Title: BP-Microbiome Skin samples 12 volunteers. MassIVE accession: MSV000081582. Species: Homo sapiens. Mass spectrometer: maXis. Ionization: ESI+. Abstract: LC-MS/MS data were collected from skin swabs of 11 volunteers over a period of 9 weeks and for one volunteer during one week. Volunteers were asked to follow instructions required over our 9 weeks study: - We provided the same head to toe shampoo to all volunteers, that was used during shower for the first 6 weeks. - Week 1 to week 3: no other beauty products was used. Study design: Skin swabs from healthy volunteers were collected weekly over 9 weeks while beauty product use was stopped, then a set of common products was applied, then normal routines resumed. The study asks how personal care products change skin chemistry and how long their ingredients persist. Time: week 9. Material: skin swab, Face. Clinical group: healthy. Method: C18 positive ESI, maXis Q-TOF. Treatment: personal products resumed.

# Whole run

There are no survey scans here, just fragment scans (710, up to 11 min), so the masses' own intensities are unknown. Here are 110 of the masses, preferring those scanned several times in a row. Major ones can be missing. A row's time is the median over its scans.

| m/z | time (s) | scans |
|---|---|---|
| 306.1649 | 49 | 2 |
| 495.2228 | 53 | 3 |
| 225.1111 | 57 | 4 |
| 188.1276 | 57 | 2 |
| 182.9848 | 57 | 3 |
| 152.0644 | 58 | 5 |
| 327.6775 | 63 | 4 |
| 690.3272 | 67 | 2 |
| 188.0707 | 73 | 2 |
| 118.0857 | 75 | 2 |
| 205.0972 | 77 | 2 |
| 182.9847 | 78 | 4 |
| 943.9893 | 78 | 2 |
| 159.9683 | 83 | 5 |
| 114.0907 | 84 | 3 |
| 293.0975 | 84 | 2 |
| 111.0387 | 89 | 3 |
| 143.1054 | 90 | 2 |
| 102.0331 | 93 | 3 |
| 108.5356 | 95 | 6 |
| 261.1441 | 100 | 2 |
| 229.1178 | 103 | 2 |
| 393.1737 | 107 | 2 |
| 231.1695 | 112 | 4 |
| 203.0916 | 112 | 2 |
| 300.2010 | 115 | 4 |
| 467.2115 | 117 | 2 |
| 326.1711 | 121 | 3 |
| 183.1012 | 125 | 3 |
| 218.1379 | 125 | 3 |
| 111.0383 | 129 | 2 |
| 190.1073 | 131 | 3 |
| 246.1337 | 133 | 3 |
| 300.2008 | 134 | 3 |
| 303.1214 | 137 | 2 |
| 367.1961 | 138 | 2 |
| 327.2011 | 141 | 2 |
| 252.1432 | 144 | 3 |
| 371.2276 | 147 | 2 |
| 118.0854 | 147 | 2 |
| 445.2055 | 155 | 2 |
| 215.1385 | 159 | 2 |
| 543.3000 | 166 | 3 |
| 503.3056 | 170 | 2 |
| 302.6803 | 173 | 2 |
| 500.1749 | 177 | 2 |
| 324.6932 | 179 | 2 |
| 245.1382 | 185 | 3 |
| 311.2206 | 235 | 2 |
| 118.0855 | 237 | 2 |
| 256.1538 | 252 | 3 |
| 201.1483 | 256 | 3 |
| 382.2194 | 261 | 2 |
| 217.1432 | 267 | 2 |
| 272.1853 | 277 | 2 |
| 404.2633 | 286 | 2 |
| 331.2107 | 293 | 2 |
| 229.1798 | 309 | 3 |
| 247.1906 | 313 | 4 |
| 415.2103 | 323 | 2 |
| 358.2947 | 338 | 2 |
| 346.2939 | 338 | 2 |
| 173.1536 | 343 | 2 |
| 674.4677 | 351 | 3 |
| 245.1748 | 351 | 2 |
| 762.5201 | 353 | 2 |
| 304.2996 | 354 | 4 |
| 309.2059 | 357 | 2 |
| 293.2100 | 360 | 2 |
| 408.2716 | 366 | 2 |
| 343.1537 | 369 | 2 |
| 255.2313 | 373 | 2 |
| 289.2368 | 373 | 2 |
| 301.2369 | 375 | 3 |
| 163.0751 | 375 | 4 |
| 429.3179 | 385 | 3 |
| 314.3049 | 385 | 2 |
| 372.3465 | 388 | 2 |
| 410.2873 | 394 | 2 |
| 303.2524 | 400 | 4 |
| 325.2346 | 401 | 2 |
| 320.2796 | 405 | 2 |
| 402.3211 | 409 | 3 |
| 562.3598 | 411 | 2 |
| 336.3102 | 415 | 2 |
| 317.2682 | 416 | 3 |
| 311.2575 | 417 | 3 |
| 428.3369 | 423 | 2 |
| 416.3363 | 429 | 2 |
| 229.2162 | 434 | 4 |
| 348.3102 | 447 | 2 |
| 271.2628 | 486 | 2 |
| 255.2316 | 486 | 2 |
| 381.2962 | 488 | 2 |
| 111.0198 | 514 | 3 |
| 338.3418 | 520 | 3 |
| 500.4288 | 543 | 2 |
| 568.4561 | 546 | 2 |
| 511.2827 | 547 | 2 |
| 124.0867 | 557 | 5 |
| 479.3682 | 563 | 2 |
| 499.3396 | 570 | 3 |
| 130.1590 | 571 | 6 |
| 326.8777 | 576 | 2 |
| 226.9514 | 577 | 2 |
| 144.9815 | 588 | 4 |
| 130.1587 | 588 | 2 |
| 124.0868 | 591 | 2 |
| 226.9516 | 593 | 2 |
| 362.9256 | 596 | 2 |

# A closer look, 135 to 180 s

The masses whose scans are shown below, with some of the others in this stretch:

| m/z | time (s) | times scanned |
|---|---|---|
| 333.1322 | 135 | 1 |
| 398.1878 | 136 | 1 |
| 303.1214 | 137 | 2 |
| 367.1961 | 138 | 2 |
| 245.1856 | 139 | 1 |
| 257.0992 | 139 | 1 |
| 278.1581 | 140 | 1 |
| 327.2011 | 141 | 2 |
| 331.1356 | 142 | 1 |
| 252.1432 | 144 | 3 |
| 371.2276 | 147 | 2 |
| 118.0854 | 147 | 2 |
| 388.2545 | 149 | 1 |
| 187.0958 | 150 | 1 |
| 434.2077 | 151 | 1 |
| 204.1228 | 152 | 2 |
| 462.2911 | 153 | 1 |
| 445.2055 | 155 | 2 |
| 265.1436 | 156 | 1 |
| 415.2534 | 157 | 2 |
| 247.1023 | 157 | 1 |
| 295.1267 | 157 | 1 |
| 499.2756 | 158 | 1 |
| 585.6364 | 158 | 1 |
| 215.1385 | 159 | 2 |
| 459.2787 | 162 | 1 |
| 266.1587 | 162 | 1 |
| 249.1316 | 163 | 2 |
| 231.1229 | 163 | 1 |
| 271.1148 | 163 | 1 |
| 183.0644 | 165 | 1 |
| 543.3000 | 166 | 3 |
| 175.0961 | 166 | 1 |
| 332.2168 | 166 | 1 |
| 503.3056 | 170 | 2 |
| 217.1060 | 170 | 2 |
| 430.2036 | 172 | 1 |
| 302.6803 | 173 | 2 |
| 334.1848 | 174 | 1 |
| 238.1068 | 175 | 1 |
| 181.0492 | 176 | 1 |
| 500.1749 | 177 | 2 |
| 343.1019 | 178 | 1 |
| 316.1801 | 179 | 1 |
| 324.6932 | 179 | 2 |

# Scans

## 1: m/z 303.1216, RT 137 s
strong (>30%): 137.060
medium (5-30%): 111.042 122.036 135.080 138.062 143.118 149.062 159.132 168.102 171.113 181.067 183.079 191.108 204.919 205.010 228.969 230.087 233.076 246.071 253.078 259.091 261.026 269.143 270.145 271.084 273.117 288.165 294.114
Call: Best ion formula, uncertain: C17H19O5+. This scan alone may not settle the call.
Peaks:
- 135.080 C9H11O+
- 137.060 C8H9O2+
- 183.079 C13H11O+
- 191.108 C12H15O2+

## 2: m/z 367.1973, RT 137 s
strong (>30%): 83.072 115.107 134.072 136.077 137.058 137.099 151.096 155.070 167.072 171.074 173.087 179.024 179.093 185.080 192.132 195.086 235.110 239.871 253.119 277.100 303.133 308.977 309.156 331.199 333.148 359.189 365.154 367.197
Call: Best ion formula, uncertain: C17H27N4O5+. Another ion of the same compound would help confirm this.

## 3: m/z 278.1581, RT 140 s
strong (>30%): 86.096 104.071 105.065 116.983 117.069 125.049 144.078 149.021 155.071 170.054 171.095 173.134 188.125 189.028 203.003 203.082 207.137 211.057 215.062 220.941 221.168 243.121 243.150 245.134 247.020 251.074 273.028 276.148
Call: Mass differences fit H2O + NH3 to 243.121. Small ions: 105.065 C3H9N2O2+, 104.071 C4H10NO2+, 86.096 C5H12N+. Often a marker: 86.096 (leucine or isoleucine immonium); isomers are possible.

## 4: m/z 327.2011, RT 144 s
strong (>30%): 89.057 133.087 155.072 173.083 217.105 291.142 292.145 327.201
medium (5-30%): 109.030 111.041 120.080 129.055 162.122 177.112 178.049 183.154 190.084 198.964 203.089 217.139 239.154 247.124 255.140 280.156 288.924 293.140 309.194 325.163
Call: Small ions: 162.122 C6H16N3O2+.

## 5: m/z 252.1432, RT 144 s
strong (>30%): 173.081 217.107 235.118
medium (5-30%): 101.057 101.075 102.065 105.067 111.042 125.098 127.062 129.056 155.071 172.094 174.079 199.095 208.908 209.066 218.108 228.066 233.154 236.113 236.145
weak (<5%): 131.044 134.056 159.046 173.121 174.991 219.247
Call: Likely formula C10H18O6 ([M+NH4]+, ion C10H22NO6+).
Peaks:
- 129.056 C6H9O3+
- 155.071 C8H11O3+
- 173.081 C8H13O4+
- 199.095 C10H15O4+
- 217.107 C10H17O5+
- 235.118 C10H19O6+
- 236.113 C9H18NO6+
Chance of each structure for C10H18O6 [M+NH4]+:
- 6-[2-(2-hydroxyethoxy)ethoxy]-6-oxohexanoic acid, O=C(O)CCCCC(=O)OCCOCCO (0.43)
- bis(2-hydroxyethyl) hexanedioate, O=C(CCCCC(=O)OCCO)OCCO (0.16)
- bis(2-hydroxyethyl) 2,3-dimethylbutanedioate, CC(C(=O)OCCO)C(C)C(=O)OCCO (0.04)
- CC(=COCCOCCO)C(=O)OCCO (0.03)
- not listed (0.34)

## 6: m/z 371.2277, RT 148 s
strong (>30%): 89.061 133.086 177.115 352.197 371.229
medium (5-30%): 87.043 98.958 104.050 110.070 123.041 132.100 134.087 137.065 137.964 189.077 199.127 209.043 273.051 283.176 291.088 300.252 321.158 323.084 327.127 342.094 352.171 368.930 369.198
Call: Best ion formula, uncertain: C16H35O9+. Much of the strong signal is not assigned to this ion.

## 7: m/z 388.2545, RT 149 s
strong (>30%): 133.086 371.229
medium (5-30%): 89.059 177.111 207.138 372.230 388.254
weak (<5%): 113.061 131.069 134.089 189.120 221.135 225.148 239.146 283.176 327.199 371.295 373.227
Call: [M+NH4]+ of C16H34O9, probably Octaethylene glycol, OCCOCCOCCOCCOCCOCCOCCOCCO. Likely class: Organooxygen compounds.
Peaks:
- 89.059 C4H9O2+
- 133.086 C6H13O3+
- 177.111 C8H17O4+
- 207.138 C13H19O2+
- 327.199 C14H31O8+
- 371.229 C16H35O9+
- 388.254 precursor
Chance of each structure for C16H34O9 [M+NH4]+:
- Octaethylene glycol, OCCOCCOCCOCCOCCOCCOCCOCCO (0.85)
- not listed (0.15)

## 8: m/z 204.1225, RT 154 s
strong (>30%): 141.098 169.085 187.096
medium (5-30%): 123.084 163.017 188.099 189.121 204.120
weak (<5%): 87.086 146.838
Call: Ion formula C9H18NO4+; adduct and structure open. This scan alone may not settle the call.

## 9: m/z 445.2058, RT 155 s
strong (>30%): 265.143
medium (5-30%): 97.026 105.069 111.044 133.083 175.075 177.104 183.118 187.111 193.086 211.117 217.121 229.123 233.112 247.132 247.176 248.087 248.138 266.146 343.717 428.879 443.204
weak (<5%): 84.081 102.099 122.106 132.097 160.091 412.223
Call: [M+H]+ of C21H32O10; a weak lead is dihydrophaseic acid 4-O-glucoside, CC(C=CC1(O)C2(C)COC1(C)CC(OC1OC(CO)C(O)C(O)C1O)C2)=CC(=O)O or something close to it. Likely class: Prenol lipids.
Peaks:
- 105.069 C8H9+
- 111.044 C6H7O2+
- 175.075 C11H11O2+
- 183.118 C14H15+
- 187.111 C13H15O+
- 193.086 C11H13O3+
- 211.117 C8H19O6+
- 217.121 C14H17O2+
- 229.123 C15H17O2+
- 247.132 C15H19O3+
- 265.143 C15H21O4+

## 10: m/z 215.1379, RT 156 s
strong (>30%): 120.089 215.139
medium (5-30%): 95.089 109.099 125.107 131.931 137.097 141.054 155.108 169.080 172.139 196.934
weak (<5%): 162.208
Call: Ion formula C10H19N2O3+; adduct and structure open. This scan alone may not settle the call.

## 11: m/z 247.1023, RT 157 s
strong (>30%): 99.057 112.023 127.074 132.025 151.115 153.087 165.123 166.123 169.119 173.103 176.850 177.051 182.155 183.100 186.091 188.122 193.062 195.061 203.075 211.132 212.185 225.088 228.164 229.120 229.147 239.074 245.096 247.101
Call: Mass differences fit C2H2O3 to 173.103.

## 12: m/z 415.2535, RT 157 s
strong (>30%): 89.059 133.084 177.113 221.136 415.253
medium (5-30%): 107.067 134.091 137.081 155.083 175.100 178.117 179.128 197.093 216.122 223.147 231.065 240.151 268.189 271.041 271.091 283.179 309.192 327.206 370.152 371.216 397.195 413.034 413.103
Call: [M+H]+ of C18H38O10, probably Nonaethylene glycol, OCCOCCOCCOCCOCCOCCOCCOCCOCCO. Likely class: Organooxygen compounds.
Peaks:
- 89.059 C4H9O2+
- 133.084 C6H13O3+
- 137.081 C5H13O4+
- 177.113 C8H17O4+
- 179.128 C8H19O4+
- 221.136 C10H21O5+
- 223.147 C17H19+
- 309.192 C14H29O7+
- 415.253 precursor
Chance of each structure for C18H38O10 [M+H]+:
- Nonaethylene glycol, OCCOCCOCCOCCOCCOCCOCCOCCOCCO (0.83)
- OCCOCCOCCOCC(COCCO)COCCOCCOCCO (0.04)
- not listed (0.13)

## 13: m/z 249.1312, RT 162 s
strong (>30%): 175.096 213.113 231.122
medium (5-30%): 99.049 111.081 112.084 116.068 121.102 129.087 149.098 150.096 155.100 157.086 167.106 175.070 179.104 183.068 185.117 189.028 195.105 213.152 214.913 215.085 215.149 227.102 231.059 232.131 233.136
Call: A weak lead: MG 8:1;O2, C11H20O6, [M+H]+. This scan alone may not settle the call.
Peaks:
- 111.081 C7H11O+
- 121.102 C9H13+
- 157.086 C8H13O3+
- 167.106 C10H15O2+
- 175.096 C8H15O4+
- 185.117 C10H17O3+
- 213.113 C11H17O4+
- 231.122 C11H19O5+

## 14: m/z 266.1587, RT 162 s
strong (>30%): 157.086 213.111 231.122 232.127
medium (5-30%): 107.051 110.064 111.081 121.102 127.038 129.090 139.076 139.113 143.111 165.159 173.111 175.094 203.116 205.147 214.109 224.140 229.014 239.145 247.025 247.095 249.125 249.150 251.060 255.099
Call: Elutes with scan 13, and the two masses fit one molecule, C11H20O6, as [M+H]+ there and [M+NH4]+ here. A weak lead: MG 8:1;O2, C11H20O6, [M+NH4]+.
Peaks:
- 111.081 C7H11O+
- 121.102 C9H13+
- 127.038 C6H7O3+
- 129.090 C7H13O2+
- 139.076 C8H11O2+
- 157.086 C8H13O3+
- 213.111 C11H17O4+
- 231.122 C11H19O5+

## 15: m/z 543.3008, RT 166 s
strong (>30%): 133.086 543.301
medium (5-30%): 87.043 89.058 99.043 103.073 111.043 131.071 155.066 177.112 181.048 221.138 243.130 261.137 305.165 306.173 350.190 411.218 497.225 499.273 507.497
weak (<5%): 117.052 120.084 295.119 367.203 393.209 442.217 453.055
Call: Best ion formula, uncertain: C24H47O13+.
Peaks:
- 87.043 C4H7O2+
- 89.058 C4H9O2+
- 99.043 C5H7O2+
- 111.043 C6H7O2+
- 131.071 C6H11O3+
- 133.086 C6H13O3+
- 177.112 C8H17O4+
- 181.048 C9H9O4+
- 221.138 C10H21O5+
- 295.119 C15H19O6+
- 393.209 C18H33O9+
- 499.273 C22H43O12+
- 543.301 precursor
Chance of each structure for C24H46O13 [M+H]+:
- CC(=O)OCCOCCOCCOCCOCCOCCOCCOCCOCCOCCOC(C)=O (0.14)
- not listed (0.86)

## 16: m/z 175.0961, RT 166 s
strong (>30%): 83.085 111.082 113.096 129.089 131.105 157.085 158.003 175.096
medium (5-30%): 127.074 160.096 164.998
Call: Likely formula C8H14O4 ([M+H]+, ion C8H15O4+).
Peaks:
- 83.085 C6H11+
- 113.096 C7H13O+
- 129.089 C7H13O2+
- 131.105 C7H15O2+
- 157.085 C8H13O3+
- 175.096 precursor
Chance of each structure for C8H14O4 [M+H]+:
- 2-Propylglutaric acid, CCCC(CCC(=O)O)C(=O)O (0.14)
- 5-[(1R)-1,2-dihydroxyethyl]-3-ethyloxolan-2-one, CCC1CC(C(O)CO)OC1=O (0.04)
- not listed (0.82)

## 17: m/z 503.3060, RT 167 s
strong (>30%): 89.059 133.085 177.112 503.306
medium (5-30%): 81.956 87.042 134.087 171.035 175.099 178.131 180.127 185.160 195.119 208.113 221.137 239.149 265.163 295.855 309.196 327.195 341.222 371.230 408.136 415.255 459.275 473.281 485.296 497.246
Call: [M+H]+ of C22H46O12: undecaethylene glycol, OCCOCCOCCOCCOCCOCCOCCOCCOCCOCCOCCO. Likely class: Organooxygen compounds.
Peaks:
- 89.059 C4H9O2+
- 133.085 C6H13O3+
- 177.112 C8H17O4+
- 221.137 C10H21O5+
- 239.149 C10H23O6+
- 265.163 C12H25O6+
- 371.230 C16H35O9+
- 415.255 C18H39O10+
- 485.296 C22H45O11+
- 503.306 precursor
Chance of each structure for C22H46O12 [M+H]+:
- undecaethylene glycol, OCCOCCOCCOCCOCCOCCOCCOCCOCCOCCOCCO (0.91)
- not listed (0.09)

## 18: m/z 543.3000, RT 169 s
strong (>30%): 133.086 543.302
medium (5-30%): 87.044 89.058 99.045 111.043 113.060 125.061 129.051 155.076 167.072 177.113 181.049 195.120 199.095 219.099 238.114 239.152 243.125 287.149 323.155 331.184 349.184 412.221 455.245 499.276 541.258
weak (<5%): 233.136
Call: Best ion formula, uncertain: C24H47O13+. This scan alone may not settle the call.

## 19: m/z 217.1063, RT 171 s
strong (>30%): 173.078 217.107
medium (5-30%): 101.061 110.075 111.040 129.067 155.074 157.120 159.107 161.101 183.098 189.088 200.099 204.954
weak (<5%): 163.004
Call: Ion formula C10H17O5+; adduct and structure open. This scan alone may not settle the call. Much of the strong signal is not assigned to this ion.

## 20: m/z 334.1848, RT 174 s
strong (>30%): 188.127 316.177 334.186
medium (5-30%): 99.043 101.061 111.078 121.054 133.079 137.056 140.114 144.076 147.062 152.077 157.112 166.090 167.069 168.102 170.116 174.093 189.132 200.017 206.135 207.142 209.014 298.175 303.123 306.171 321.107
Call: Mass differences fit C6H10O4 to 188.127. Small ions: 101.061 C5H9O2+.

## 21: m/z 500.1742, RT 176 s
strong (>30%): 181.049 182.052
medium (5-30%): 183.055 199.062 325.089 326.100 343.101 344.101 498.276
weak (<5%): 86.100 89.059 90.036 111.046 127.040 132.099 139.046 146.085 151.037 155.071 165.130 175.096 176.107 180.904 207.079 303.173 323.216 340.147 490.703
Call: Likely formula C22H26O12 ([M+NH4]+, ion C22H30NO12+). Likely class: Tannins.
Peaks:
- 89.059 C4H9O2+
- 127.040 C6H7O3+
- 181.049 C9H9O4+
- 199.062 C9H11O5+
- 207.079 C15H11O+
- 325.089 C15H17O8+
- 343.101 C15H19O9+
Chance of each structure for C22H26O12 [M+NH4]+:
- 4-Hydroxy-2-methoxyphenol 1-O-(6-O-syringoyl)glucoside, COc1cc(O)ccc1OC1OC(COC(=O)c2cc(OC)c(O)c(OC)c2)C(O)C(O)C1O (0.23)
- COc1cc(OC2OC(COC(=O)c3cc(OC)c(O)c(OC)c3)C(O)C(O)C2O)ccc1O (0.12)
- not listed (0.65)

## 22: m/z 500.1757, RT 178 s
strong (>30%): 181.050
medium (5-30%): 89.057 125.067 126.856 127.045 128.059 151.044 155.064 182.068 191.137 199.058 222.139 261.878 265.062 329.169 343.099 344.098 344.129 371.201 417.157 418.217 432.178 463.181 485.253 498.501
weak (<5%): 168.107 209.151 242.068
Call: Likely formula C22H26O12 ([M+NH4]+, ion C22H30NO12+).
Peaks:
- 181.050 C9H9O4+
- 199.058 C9H11O5+
- 242.068 C10H12NO6+
- 343.099 C15H19O9+
- 344.098 C14H18NO9+
Chance of each structure for C22H26O12 [M+NH4]+:
- 4-Hydroxy-2-methoxyphenol 1-O-(6-O-syringoyl)glucoside, COc1cc(O)ccc1OC1OC(COC(=O)c2cc(OC)c(O)c(OC)c2)C(O)C(O)C1O (0.14)
- COc1cc(OC2OC(COC(=O)c3cc(OC)c(O)c(OC)c3)C(O)C(O)C2O)ccc1O (0.11)
- COc1ccc(OC2OC(COC(=O)c3cc(OC)c(O)c(OC)c3)C(O)C(O)C2O)c(O)c1 (0.06)
- COc1ccc(O)c(OC)c1C(=O)OCc1cccc(O)c1OC1OC(CO)C(O)C(O)C1O (0.04)
- not listed (0.65)

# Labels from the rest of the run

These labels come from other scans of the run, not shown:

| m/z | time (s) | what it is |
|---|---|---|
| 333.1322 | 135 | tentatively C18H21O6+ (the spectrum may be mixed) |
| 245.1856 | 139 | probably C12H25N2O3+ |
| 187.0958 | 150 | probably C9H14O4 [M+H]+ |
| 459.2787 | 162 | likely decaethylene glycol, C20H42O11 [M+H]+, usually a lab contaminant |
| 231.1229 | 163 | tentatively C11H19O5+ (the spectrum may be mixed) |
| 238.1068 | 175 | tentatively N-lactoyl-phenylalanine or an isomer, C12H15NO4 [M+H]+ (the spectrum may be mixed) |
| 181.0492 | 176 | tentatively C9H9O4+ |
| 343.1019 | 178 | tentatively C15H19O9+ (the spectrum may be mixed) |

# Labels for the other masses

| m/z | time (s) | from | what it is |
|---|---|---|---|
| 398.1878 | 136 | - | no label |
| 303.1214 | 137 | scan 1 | tentatively C17H19O5+ |
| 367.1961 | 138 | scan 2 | tentatively C17H27N4O5+ |
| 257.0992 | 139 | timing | probably [M+Na]+ of the molecule that gives 252.1432 (C10H18O6) |
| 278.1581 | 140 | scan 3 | no label |
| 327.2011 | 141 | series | probably a PEG-type polymer or detergent, one of a series 44.026 Da apart in neutral mass |
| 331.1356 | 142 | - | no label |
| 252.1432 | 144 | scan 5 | probably C10H18O6 [M+NH4]+ |
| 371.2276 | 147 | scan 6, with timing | probably [M+H]+ of the molecule that gives 388.2545 (likely Octaethylene glycol), usually a lab contaminant |
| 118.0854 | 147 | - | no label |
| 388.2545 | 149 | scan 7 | likely Octaethylene glycol, C16H34O9 [M+NH4]+, usually a lab contaminant |
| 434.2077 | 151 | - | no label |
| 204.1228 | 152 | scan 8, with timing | probably [M+NH4]+ of the molecule that gives 187.0958 (C9H14O4) |
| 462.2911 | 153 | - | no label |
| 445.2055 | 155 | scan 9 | tentatively dihydrophaseic acid 4-O-glucoside or an isomer, C21H32O10 [M+H]+ |
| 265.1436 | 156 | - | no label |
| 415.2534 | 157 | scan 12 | likely Nonaethylene glycol, C18H38O10 [M+H]+, usually a lab contaminant |
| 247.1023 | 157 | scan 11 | no label |
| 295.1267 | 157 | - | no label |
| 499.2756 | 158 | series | probably a PEG-type polymer or detergent, one of a series 44.026 Da apart in neutral mass |
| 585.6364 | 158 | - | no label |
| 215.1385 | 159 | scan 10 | probably C10H19N2O3+ |
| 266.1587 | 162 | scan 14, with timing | probably [M+NH4]+ of the molecule that gives 249.1316 (tentatively MG 8:1;O2) |
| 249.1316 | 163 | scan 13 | tentatively MG 8:1;O2, C11H20O6 [M+H]+ |
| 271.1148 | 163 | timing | probably [M+Na]+ of the molecule that gives 249.1316 (tentatively MG 8:1;O2) |
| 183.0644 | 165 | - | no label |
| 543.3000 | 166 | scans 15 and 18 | tentatively C24H47O13+, in a PEG-type series, so probably a contaminant |
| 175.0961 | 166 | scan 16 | probably C8H14O4 [M+H]+ |
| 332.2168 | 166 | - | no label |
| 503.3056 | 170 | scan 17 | undecaethylene glycol, C22H46O12 [M+H]+, usually a lab contaminant |
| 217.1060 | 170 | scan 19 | probably C10H17O5+ (the spectrum may be mixed) |
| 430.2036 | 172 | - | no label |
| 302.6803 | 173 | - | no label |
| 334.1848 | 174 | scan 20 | no label |
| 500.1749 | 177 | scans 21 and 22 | probably C22H26O12 [M+NH4]+ |
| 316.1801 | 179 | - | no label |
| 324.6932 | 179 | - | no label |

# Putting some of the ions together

- At 144 s, 2 masses probably come from one molecule, C10H18O6: 252.1432 [M+NH4]+ and 257.0992 [M+Na]+.
- At 149 s, 2 masses probably come from one molecule, likely Octaethylene glycol (C16H34O9), usually a lab contaminant: 388.2545 [M+NH4]+ and 371.2276 [M+H]+.
- At 150 s, 2 masses probably come from one molecule, C9H14O4: 187.0958 [M+H]+ and 204.1228 [M+NH4]+.
- At 163 s, 3 masses probably come from one molecule, tentatively MG 8:1;O2 (C11H20O6): 249.1316 [M+H]+, 271.1148 [M+Na]+ and 266.1587 [M+NH4]+.